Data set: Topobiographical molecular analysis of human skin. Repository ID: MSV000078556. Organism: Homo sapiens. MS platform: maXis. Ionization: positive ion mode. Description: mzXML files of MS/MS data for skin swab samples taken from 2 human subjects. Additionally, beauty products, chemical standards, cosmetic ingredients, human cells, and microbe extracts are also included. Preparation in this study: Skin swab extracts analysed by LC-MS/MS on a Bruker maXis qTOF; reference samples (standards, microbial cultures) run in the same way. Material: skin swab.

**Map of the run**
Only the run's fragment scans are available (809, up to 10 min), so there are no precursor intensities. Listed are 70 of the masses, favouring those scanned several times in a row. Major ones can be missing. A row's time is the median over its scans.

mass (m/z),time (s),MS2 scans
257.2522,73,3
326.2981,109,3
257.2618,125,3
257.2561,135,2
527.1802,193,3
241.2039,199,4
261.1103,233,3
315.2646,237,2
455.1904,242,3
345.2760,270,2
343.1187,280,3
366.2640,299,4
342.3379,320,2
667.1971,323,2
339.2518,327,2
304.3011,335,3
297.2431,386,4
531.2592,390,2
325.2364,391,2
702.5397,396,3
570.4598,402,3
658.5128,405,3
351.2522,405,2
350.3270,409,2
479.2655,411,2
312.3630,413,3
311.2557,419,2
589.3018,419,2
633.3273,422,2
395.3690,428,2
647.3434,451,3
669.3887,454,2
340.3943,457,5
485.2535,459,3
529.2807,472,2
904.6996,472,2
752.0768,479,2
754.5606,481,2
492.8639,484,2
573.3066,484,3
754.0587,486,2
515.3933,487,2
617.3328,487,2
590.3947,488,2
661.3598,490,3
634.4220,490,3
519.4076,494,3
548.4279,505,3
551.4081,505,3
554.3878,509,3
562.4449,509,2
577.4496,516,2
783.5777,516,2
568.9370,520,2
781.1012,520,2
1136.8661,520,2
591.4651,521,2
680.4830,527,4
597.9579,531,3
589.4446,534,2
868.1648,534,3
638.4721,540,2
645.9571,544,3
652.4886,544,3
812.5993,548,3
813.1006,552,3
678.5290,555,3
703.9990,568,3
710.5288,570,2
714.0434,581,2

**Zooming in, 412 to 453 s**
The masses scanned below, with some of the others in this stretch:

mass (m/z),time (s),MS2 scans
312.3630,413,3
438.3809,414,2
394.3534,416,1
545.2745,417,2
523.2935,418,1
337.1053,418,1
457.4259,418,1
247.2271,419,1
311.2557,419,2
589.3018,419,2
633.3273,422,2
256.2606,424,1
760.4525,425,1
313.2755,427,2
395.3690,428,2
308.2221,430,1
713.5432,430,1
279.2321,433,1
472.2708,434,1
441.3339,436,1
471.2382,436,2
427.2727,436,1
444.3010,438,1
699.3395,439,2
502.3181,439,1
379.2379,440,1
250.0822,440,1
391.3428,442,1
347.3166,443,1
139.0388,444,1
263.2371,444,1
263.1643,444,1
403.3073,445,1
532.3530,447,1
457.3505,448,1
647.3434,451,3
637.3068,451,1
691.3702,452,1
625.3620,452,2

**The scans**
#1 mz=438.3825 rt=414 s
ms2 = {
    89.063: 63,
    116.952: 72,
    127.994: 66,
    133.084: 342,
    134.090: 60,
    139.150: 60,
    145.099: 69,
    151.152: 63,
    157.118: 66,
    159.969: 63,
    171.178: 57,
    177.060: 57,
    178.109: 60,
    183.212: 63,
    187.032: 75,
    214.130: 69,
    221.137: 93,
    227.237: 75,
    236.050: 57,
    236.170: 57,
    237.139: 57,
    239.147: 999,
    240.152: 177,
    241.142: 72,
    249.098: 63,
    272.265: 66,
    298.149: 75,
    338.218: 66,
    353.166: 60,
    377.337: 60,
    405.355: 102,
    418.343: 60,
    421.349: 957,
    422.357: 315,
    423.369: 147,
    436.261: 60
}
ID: Ion formula probably C23H52NO6+. This scan alone may not settle the call.
Ranked candidates for C23H48O6 [M+NH4]+: 2-[2-[2-[2-(2-tridecoxyethoxy)ethoxy]ethoxy]ethoxy]ethanol, CCCCCCCCCCCCCOCCOCCOCCOCCOCCO 0.09; CC(C)CCCCCCCCCCOCCOCCOCCOCCOCCO 0.04; CCCCCCCCCC(CCC)OCCOCCOCCOCCOCCO 0.03; something else 0.84

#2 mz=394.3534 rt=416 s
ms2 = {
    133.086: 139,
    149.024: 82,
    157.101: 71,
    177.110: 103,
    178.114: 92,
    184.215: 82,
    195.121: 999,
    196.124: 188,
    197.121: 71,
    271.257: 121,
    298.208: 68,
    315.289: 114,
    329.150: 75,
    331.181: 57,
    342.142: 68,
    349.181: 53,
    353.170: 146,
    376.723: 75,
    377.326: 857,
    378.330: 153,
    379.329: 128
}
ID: Fragment formulas: 377.326 C21H45O5+, 195.121 C8H19O5+. C21H48NO5+; most likely C21H44O5 as [M+NH4]+. No structure assigned.
Ranked candidates for C21H44O5 [M+NH4]+: 2-[2-[2-(2-tridecoxyethoxy)ethoxy]ethoxy]ethanol, CCCCCCCCCCCCCOCCOCCOCCOCCO 0.10; something else 0.90

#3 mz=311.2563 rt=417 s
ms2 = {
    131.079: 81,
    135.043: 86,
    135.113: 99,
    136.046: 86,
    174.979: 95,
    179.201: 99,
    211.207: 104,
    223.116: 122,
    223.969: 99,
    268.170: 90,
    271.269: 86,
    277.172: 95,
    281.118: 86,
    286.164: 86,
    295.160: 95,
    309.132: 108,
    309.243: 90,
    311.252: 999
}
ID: Ion formula probably C19H35O3+. This scan alone may not settle the call.

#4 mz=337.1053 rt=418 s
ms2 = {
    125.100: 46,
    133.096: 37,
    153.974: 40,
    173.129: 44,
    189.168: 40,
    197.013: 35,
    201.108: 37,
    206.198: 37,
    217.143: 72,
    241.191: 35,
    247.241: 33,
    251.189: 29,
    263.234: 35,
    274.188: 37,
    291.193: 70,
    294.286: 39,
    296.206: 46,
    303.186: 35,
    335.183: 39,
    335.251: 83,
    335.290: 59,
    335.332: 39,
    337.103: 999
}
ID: The ion is C18H18NaO5+. This ion alone may not settle the call.

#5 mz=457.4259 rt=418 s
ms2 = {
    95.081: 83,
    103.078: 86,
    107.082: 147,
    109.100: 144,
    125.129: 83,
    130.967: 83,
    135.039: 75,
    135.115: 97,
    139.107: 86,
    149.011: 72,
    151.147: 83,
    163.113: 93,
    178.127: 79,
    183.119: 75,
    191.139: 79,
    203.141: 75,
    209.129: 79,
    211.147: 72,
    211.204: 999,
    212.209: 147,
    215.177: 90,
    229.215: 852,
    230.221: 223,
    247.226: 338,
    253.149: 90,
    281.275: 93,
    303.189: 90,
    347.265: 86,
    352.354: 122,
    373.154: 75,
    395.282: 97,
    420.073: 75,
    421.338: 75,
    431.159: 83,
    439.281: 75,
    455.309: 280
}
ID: Fragment formulas: 247.226 C14H31O3+, 229.215 C14H29O2+, 211.204 C14H27O+, 163.113 C11H15O+, 135.115 C10H15+, 109.100 C8H13+. Ion formula probably C28H57O4+.

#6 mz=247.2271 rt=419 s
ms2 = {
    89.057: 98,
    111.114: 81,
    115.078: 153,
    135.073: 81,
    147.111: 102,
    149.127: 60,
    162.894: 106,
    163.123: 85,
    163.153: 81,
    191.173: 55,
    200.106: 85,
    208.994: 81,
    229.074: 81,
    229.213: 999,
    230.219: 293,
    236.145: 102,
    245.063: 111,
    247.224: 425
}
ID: Ion formula probably C14H31O3+. This scan alone may not settle the call.

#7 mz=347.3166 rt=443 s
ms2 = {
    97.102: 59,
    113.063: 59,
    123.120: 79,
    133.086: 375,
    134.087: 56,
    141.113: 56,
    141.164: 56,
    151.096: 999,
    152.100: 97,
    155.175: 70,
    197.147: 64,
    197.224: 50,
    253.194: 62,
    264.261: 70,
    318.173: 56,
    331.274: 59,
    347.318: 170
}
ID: Tentatively 2-[2-(2-tetradecoxyethoxy)ethoxy]ethanol, CCCCCCCCCCCCCCOCCOCCOCCO or a related isomer (C20H42O4, [M+H]+).

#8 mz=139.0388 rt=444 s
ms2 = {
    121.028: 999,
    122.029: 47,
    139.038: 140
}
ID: C7H7O3+; most likely C7H6O3 as [M+H]+. No structure assigned.
Ranked candidates for C7H6O3 [M+H]+: Salicylic acid, O=C(O)c1ccccc1O 0.37; something else 0.63

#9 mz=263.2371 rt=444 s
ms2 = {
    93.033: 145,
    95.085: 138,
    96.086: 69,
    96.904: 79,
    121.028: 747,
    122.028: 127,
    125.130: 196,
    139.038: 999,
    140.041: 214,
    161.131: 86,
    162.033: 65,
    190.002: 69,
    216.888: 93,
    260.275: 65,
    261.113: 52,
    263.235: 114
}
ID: The ion is C18H31O+. This scan alone may not settle the call. Much of the strong signal is not assigned to this ion.

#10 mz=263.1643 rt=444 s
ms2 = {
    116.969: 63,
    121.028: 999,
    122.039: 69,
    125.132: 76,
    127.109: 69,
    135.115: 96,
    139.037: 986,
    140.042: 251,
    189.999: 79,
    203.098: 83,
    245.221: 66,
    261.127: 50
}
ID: Fragment formulas: 139.037 C7H7O3+, 121.028 C7H5O2+. Tentatively Homosalate, CC1CC(OC(=O)c2ccccc2O)CC(C)(C)C1 (C16H22O3, [M+H]+).
Ranked candidates for C16H22O3 [M+H]+: Homosalate, CC1CC(OC(=O)c2ccccc2O)CC(C)(C)C1 0.55; [(E)-non-6-enyl] 4-hydroxybenzoate, CCC=CCCCCCOC(=O)c1ccc(O)cc1 0.20; something else 0.25

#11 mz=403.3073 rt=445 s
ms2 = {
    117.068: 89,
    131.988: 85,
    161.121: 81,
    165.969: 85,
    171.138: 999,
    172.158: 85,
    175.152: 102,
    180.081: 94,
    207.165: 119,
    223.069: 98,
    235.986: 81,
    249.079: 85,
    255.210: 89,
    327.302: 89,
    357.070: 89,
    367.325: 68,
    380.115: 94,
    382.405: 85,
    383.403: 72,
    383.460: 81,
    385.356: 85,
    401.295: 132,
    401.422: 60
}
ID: Tentatively Triethylene glycol bis(2-ethylhexanoate), CCCCC(CC)C(=O)OCCOCCOCCOC(=O)C(CC)CCCC or a related isomer (C22H42O6, [M+H]+). This scan alone may not settle the call.
Ranked candidates for C22H42O6 [M+H]+: Triethylene glycol bis(2-ethylhexanoate), CCCCC(CC)C(=O)OCCOCCOCCOC(=O)C(CC)CCCC 0.40; CCCCC(CC)C(=O)OC(C)OCCOC(C)OC(=O)C(CC)CCCC 0.04; something else 0.56

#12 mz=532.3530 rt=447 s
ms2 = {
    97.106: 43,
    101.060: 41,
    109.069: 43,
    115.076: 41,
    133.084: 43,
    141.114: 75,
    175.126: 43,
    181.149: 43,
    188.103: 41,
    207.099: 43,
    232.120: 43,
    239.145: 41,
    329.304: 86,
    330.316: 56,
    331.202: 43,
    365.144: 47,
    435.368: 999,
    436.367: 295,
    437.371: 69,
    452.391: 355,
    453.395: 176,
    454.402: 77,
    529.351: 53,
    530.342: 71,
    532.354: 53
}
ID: Ion formula probably C24H54NO9S+. This scan alone may not settle the call.
Ranked candidates for C24H50O9S [M+NH4]+: CCCCCCCCCCCCCCOCCOCCOCCOCCOCCOS(=O)(=O)O 0.33; something else 0.67

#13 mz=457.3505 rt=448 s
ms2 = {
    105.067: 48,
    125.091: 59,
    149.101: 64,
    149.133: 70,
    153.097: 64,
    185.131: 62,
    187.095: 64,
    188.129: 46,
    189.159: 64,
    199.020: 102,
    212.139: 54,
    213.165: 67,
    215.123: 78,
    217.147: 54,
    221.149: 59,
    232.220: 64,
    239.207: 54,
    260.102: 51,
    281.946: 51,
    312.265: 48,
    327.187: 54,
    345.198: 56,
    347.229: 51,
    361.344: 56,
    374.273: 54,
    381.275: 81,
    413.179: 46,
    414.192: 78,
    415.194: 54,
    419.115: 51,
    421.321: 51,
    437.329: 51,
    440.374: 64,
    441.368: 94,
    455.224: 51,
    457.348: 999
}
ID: Ion formula probably C24H50NaO6+. This ion alone may not settle the call.

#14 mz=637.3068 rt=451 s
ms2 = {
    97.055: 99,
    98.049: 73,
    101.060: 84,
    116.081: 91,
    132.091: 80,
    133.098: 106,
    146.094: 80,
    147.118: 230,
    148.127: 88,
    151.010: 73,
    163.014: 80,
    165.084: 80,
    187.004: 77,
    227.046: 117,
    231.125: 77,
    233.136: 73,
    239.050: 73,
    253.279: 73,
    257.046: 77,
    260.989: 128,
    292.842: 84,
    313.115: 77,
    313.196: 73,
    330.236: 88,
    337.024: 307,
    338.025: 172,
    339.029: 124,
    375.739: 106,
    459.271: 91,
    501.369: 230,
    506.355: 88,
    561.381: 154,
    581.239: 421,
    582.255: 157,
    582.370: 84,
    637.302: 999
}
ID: Tentatively Neomycin, NCC1OC(OC2C(CO)OC(OC3C(O)C(N)CC(N)C3OC3OC(CN)C(O)C(O)C3N)C2O)C(N)C(O)C1O or a related isomer (C23H46N6O13, [M+Na]+). This scan alone may not settle the call.

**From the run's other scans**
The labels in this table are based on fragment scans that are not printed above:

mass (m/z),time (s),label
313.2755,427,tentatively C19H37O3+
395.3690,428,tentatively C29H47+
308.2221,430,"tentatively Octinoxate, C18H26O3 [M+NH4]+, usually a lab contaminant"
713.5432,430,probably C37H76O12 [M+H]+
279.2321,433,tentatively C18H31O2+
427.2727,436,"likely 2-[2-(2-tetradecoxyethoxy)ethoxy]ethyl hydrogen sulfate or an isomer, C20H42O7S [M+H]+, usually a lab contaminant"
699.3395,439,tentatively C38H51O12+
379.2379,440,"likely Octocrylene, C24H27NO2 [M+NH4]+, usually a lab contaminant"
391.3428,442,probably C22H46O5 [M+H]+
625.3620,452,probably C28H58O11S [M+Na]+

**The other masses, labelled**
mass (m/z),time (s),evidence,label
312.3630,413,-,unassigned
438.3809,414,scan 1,"tentatively C23H52NO6+, in a PEG-type series, so probably a contaminant"
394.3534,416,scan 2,"probably C21H44O5 [M+NH4]+, in a PEG-type series, so probably a contaminant"
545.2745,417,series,"likely a PEG-type polymer or detergent, one of a series 44.026 Da apart in neutral mass"
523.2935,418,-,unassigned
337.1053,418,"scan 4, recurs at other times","probably C18H18NaO5+ (perhaps background, or a peak's tail)"
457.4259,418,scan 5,tentatively C28H57O4+
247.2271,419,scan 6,tentatively C14H31O3+
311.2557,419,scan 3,tentatively C19H35O3+
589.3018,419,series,"likely a PEG-type polymer or detergent, one of a series 44.026 Da apart in neutral mass"
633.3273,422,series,"likely a PEG-type polymer or detergent, one of a series 44.026 Da apart in neutral mass"
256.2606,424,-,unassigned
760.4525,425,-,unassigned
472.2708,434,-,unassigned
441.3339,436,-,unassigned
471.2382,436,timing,"probably [M+2Na-H]+ of the molecule that gives 427.2727 (C20H42O7S), usually a lab contaminant"
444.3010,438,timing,"probably [M+NH4]+ of the molecule that gives 427.2727 (C20H42O7S), usually a lab contaminant"
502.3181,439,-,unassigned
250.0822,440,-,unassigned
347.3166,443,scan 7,"tentatively 2-[2-(2-tetradecoxyethoxy)ethoxy]ethanol or an isomer, C20H42O4 [M+H]+, usually a lab contaminant"
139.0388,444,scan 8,probably C7H6O3 [M+H]+
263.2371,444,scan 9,probably C18H31O+ (the spectrum may be mixed)
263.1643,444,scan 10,"tentatively Homosalate, C16H22O3 [M+H]+, usually a lab contaminant"
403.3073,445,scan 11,"tentatively Triethylene glycol bis(2-ethylhexanoate) or an isomer, C22H42O6 [M+H]+, usually a lab contaminant"
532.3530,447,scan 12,tentatively C24H54NO9S+
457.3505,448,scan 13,tentatively C24H50NaO6+
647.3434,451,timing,probably [M+2Na-H]+ of the molecule that gives 625.3620 (C28H58O11S)
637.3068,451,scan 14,"tentatively Neomycin or an isomer, C23H46N6O13 [M+Na]+"
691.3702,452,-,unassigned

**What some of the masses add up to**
- At 436 s, 3 masses probably come from one molecule, likely 2-[2-(2-tetradecoxyethoxy)ethoxy]ethyl hydrogen sulfate or an isomer (C20H42O7S), usually a lab contaminant: 427.2727 [M+H]+, 444.3010 [M+NH4]+ and 471.2382 [M+2Na-H]+.
- At 452 s, 2 masses probably come from one molecule, C28H58O11S: 625.3620 [M+Na]+ and 647.3434 [M+2Na-H]+.